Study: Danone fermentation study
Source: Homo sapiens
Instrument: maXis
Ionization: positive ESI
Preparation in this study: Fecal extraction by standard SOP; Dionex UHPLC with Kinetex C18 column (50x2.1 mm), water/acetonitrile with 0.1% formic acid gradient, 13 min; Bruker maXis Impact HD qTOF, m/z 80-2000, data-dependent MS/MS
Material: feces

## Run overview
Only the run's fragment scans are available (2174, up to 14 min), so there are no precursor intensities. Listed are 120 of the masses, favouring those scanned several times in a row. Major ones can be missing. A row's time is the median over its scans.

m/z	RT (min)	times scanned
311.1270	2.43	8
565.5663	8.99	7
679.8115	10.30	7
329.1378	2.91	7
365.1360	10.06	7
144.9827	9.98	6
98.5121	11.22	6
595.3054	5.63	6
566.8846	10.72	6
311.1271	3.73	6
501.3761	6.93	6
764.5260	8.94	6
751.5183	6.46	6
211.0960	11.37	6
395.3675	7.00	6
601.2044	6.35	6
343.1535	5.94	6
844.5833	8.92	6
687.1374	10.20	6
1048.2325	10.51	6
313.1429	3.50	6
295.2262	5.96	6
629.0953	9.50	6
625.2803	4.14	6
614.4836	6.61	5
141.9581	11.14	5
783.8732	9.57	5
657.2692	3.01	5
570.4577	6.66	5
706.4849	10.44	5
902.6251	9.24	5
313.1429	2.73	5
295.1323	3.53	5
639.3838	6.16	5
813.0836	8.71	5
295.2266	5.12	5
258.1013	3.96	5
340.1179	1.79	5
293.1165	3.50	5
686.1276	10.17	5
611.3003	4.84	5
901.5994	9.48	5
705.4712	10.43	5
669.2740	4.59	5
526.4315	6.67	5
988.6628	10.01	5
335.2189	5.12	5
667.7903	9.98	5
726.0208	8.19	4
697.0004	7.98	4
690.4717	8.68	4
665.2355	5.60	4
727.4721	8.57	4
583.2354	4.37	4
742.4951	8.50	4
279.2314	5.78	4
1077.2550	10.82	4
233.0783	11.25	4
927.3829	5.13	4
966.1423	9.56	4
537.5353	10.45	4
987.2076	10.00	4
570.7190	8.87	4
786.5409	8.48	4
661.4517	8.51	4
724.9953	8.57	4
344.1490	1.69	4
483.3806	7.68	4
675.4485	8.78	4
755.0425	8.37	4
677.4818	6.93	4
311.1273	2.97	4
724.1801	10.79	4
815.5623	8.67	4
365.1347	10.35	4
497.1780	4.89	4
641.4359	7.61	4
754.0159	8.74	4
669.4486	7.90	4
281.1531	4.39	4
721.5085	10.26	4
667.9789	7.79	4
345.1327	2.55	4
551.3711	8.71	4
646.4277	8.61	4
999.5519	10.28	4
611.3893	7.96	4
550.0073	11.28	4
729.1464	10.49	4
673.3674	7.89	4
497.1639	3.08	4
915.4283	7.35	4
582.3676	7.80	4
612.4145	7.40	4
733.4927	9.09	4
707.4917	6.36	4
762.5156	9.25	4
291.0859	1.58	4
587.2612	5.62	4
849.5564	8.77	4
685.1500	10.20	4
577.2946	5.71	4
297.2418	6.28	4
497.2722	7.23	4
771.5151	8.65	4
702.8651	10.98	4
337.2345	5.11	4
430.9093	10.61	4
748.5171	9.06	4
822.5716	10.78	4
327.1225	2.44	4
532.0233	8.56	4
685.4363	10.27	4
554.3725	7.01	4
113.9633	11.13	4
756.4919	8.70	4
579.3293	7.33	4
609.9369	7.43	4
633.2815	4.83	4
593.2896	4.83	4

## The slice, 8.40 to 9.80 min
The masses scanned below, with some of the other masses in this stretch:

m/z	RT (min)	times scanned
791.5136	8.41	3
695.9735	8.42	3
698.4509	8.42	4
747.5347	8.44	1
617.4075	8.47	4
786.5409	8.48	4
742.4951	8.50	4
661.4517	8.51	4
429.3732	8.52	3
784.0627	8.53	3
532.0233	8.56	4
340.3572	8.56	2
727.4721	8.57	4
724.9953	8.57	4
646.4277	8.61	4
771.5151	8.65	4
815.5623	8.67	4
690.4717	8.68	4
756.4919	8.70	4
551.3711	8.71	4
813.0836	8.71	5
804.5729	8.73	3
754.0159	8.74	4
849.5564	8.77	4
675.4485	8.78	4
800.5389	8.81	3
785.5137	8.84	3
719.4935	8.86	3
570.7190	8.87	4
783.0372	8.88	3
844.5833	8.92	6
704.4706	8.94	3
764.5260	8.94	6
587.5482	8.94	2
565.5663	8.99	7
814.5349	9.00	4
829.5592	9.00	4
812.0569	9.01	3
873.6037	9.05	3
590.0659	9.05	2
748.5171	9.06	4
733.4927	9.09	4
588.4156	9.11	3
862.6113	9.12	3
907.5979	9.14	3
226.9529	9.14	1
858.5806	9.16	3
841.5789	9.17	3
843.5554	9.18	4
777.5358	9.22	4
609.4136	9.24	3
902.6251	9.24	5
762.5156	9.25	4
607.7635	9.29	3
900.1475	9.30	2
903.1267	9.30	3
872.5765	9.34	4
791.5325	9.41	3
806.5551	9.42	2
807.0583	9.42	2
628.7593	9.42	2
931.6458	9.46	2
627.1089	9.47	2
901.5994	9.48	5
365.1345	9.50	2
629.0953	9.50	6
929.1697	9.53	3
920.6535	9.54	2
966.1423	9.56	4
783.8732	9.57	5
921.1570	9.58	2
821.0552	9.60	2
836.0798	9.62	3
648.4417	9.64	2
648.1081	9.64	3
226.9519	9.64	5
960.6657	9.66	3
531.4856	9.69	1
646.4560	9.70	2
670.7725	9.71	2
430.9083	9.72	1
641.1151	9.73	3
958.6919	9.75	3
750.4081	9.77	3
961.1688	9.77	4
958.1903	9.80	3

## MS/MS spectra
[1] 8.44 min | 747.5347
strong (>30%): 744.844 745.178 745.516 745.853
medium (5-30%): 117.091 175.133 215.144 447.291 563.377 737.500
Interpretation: By mass alone: 117.091 C6H13O2+.

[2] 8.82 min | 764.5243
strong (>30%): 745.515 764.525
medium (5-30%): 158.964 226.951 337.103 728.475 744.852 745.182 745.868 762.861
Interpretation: Tentative composition C43H75NO8P+. This scan alone may not settle the call.

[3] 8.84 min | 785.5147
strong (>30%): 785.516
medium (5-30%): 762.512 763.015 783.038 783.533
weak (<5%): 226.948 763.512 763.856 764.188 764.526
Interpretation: Unknown.

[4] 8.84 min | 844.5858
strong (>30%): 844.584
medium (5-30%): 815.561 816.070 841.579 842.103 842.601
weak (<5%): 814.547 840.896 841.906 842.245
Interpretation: Tentatively the lipid PE 44:8 (C49H82NO8P, [M+H]+).

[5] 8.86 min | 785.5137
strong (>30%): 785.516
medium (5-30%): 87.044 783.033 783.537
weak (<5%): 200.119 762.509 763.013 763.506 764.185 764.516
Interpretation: By mass alone: 87.044 C4H7O2+.

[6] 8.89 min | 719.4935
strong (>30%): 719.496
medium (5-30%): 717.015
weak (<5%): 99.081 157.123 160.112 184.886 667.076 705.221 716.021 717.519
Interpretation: By mass alone: 160.112 C11H14N+, 157.123 C9H17O2+, 99.081 C6H11O+.

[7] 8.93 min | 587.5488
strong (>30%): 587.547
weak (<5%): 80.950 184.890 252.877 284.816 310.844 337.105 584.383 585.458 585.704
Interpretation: Composition C36H72N2NaO2+; not identified further. This ion alone may not settle the call.

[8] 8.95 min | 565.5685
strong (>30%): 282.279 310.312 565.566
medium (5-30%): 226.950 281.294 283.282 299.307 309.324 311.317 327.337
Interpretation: Tentative composition C36H73N2O2+. (p = 0.58).
Fragment ions: 565.566 C36H73N2O2+ precursor | 327.337 C20H43N2O+ | 310.312 C20H40NO+ | 299.307 C18H39N2O+ | 282.279 C18H36NO+ | 281.294 C18H37N2+
Candidates for C36H72N2O2 [M+H]+, with the chance of each: N-[2-(hexadecanoylamino)ethyl]octadecanamide, CCCCCCCCCCCCCCCCCC(=O)NCCNC(=O)CCCCCCCCCCCCCCC (0.21) | N-[4-(hexadecanoylamino)butyl]hexadecanamide, CCCCCCCCCCCCCCCC(=O)NCCCCNC(=O)CCCCCCCCCCCCCCC (0.06) | none of these (0.73)

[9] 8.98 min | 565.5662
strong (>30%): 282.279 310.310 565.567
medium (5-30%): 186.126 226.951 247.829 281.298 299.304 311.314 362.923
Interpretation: Tentative composition C36H73N2O2+.

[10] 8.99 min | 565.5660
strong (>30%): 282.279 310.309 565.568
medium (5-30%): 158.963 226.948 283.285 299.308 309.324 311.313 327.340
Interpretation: [M+H]+ of C36H72N2O2; probably N-[2-(hexadecanoylamino)ethyl]octadecanamide, CCCCCCCCCCCCCCCCCC(=O)NCCNC(=O)CCCCCCCCCCCCCCC or a near isomer. (p = 0.71). Likely class: Fatty Acyls. This scan alone may not settle the call.
Fragment ions: 565.568 C36H73N2O2+ precursor | 310.309 C20H40NO+ | 309.324 C20H41N2+ | 282.279 C18H36NO+

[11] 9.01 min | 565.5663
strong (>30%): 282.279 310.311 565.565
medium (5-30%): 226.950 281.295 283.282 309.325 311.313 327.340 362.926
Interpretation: [M+H]+ of C36H72N2O2; probably N-[2-(hexadecanoylamino)ethyl]octadecanamide, CCCCCCCCCCCCCCCCCC(=O)NCCNC(=O)CCCCCCCCCCCCCCC or a near isomer. This scan alone may not settle the call. (p = 0.71).
Fragment ions: 565.565 C36H73N2O2+ precursor | 310.311 C20H40NO+ | 309.325 C20H41N2+ | 282.279 C18H36NO+ | 281.295 C18H37N2+

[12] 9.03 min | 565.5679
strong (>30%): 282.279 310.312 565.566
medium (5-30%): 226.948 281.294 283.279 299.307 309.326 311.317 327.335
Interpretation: Composition C36H73N2O2+; not identified further. This scan alone may not settle the call.

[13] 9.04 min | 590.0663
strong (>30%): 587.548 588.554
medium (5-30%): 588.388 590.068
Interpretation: Reads as inorganic or metal-containing ion. This scan alone may not settle the call. (p = 0.78)

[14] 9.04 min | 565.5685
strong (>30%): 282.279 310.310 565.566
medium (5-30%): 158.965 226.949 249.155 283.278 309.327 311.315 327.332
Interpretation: Tentatively N-[2-(hexadecanoylamino)ethyl]octadecanamide, CCCCCCCCCCCCCCCCCC(=O)NCCNC(=O)CCCCCCCCCCCCCCC or a related isomer (C36H72N2O2, [M+H]+). This scan alone may not settle the call. (p = 0.66).
Fragment ions: 565.566 C36H73N2O2+ precursor | 310.310 C20H40NO+ | 309.327 C20H41N2+ | 282.279 C18H36NO+

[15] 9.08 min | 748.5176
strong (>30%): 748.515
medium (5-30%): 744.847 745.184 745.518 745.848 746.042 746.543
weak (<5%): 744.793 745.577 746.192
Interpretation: Not annotated.

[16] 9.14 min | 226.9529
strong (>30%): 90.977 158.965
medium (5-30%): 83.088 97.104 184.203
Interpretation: Reads as salt cluster ion. (p = 0.97)

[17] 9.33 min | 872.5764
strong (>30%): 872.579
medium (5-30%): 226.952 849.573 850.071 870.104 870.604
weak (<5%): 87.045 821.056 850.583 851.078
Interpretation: By mass alone: 87.045 C4H7O2+.

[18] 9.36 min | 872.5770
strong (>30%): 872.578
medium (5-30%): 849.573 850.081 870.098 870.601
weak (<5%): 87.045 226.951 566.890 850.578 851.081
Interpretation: By mass alone: 87.045 C4H7O2+.

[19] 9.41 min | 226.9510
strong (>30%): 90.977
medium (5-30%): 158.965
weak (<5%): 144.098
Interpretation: Reads as salt cluster ion. (p = 0.97)

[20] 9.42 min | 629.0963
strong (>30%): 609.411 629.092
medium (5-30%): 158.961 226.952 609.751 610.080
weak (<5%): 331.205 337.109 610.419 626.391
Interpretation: Reads as inorganic or metal-containing ion. This scan alone may not settle the call. (p = 0.67)

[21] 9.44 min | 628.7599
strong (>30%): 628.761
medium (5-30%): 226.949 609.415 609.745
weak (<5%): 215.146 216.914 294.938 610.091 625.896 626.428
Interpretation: Reads as inorganic or metal-containing ion. This scan alone may not settle the call. (p = 0.60)

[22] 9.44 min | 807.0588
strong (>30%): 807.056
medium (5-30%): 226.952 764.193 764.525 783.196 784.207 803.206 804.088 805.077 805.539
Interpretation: Unknown.

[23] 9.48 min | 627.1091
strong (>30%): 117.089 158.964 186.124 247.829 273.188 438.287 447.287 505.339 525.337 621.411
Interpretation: Tentative composition C20H29N4O15P2+. Much of the strong signal is not assigned to this ion.

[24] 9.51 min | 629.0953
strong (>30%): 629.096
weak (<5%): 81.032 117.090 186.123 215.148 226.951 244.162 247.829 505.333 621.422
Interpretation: Reads as inorganic or metal-containing ion. This scan alone may not settle the call. (p = 0.51)

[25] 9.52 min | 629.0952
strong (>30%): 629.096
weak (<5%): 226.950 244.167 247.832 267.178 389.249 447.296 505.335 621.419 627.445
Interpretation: Reads as inorganic or metal-containing ion. This scan alone may not settle the call. (p = 0.59)

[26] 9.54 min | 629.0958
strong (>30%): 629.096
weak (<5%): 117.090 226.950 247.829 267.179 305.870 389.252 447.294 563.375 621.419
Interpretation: Reads as inorganic or metal-containing ion. This scan alone may not settle the call. (p = 0.51)

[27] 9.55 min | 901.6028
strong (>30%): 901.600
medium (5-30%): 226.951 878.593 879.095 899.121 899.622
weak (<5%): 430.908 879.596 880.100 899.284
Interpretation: Unknown.

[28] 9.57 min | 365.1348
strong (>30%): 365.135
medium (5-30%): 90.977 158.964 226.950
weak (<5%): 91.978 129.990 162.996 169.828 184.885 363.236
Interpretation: Tentative composition C20H22NaO5+. This scan alone may not settle the call.

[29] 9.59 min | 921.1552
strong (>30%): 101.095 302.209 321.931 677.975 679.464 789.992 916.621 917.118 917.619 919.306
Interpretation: Not annotated.

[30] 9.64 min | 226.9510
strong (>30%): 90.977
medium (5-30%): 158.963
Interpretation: Reads as salt cluster ion. (p = 0.97)

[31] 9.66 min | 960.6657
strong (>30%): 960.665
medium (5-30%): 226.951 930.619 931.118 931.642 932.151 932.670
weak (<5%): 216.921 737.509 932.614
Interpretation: Neutral losses: CO to 932.670.

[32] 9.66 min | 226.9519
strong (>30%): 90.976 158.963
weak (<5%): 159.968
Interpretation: Reads as salt cluster ion. This scan alone may not settle the call. (p = 0.95)

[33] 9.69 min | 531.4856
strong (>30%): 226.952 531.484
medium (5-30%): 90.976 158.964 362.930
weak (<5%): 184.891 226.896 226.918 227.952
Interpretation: Tentative composition C32H64N2NaO2+. This ion alone may not settle the call. Much of the strong signal is not assigned to this ion.

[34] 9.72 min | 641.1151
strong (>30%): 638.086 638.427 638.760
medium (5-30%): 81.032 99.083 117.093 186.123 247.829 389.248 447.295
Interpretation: Tentative composition C30H25O16+. This scan alone may not settle the call. Much of the strong signal is not assigned to this ion.

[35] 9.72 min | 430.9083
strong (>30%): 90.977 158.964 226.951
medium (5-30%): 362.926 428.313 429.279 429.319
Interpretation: Reads as inorganic or metal-containing ion. (p = 0.80)

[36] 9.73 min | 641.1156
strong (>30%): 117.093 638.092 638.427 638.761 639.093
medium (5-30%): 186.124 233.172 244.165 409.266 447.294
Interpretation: Tentative composition C30H25O16+. This scan alone may not settle the call. Much of the strong signal is not assigned to this ion.

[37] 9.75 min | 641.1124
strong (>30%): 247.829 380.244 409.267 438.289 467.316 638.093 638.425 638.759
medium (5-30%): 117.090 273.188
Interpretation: Tentative composition C30H25O16+. This scan alone may not settle the call. Much of the strong signal is not assigned to this ion.

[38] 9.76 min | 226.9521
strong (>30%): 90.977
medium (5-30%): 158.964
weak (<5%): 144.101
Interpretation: Reads as salt cluster ion. (p = 0.97)

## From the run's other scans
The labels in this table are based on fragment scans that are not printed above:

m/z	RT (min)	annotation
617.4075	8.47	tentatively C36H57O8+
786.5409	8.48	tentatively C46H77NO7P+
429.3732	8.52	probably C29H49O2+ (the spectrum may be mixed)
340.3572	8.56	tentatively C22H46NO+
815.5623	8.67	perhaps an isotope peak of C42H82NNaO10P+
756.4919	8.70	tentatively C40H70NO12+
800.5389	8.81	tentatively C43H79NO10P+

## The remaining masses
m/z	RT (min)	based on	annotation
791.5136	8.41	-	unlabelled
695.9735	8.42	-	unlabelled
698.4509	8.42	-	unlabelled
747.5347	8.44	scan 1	unlabelled
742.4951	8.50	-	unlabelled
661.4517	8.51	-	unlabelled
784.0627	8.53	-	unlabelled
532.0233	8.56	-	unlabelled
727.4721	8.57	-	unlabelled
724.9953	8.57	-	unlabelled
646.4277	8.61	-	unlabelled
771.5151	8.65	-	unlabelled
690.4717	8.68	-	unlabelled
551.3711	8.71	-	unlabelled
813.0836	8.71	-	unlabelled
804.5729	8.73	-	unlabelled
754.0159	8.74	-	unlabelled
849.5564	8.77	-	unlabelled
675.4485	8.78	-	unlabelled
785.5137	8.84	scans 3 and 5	unlabelled
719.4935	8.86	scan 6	unlabelled
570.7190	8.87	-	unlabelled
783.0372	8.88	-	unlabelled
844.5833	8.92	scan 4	tentatively PE 44:8, C49H82NO8P [M+H]+
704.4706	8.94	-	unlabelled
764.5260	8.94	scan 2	tentatively C43H75NO8P+
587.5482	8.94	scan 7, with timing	probably [M+Na]+ of the molecule that gives 565.5663 (likely N-[2-(hexadecanoylamino)ethyl]octadecanamide or an isomer), usually a lab contaminant
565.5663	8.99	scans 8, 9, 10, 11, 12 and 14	likely N-[2-(hexadecanoylamino)ethyl]octadecanamide or an isomer, C36H72N2O2 [M+H]+, usually a lab contaminant
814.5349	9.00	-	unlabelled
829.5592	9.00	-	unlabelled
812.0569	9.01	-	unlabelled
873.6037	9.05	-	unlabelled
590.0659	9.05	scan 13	probably an inorganic or metal-containing ion
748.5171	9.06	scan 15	unlabelled
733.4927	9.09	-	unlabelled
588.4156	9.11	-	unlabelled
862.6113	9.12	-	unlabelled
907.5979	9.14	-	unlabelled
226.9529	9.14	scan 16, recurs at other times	probably a salt cluster ion (perhaps background, or a peak's tail)
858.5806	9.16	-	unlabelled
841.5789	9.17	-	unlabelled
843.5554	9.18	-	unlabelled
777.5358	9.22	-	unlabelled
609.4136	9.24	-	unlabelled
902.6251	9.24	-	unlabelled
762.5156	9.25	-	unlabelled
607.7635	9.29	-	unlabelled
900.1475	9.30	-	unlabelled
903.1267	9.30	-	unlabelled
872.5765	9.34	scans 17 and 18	unlabelled
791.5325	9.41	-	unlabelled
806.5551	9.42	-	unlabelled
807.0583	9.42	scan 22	unlabelled
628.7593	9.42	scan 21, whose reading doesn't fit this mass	unlabelled
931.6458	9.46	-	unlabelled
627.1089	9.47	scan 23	tentatively C20H29N4O15P2+ (the spectrum may be mixed)
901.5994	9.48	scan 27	unlabelled
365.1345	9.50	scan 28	tentatively C20H22NaO5+
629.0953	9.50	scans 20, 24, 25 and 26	probably an inorganic or metal-containing ion
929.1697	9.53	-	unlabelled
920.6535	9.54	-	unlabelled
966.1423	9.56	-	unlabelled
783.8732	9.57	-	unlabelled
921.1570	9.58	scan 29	unlabelled
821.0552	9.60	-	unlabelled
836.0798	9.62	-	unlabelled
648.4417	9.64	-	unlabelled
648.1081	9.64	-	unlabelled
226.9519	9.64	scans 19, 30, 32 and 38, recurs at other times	probably a salt cluster ion (perhaps background, or a peak's tail)
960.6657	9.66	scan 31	unlabelled
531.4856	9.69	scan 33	tentatively C32H64N2NaO2+ (the spectrum may be mixed)
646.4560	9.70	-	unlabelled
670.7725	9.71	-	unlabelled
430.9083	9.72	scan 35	probably an inorganic or metal-containing ion
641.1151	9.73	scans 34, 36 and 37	tentatively C30H25O16+ (the spectrum may be mixed)
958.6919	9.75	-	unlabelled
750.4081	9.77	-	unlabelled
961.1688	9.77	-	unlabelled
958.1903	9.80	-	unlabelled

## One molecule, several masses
- At 8.99 min, 2 masses probably come from one molecule, likely N-[2-(hexadecanoylamino)ethyl]octadecanamide or an isomer (C36H72N2O2), usually a lab contaminant: 565.5663 [M+H]+ and 587.5482 [M+Na]+.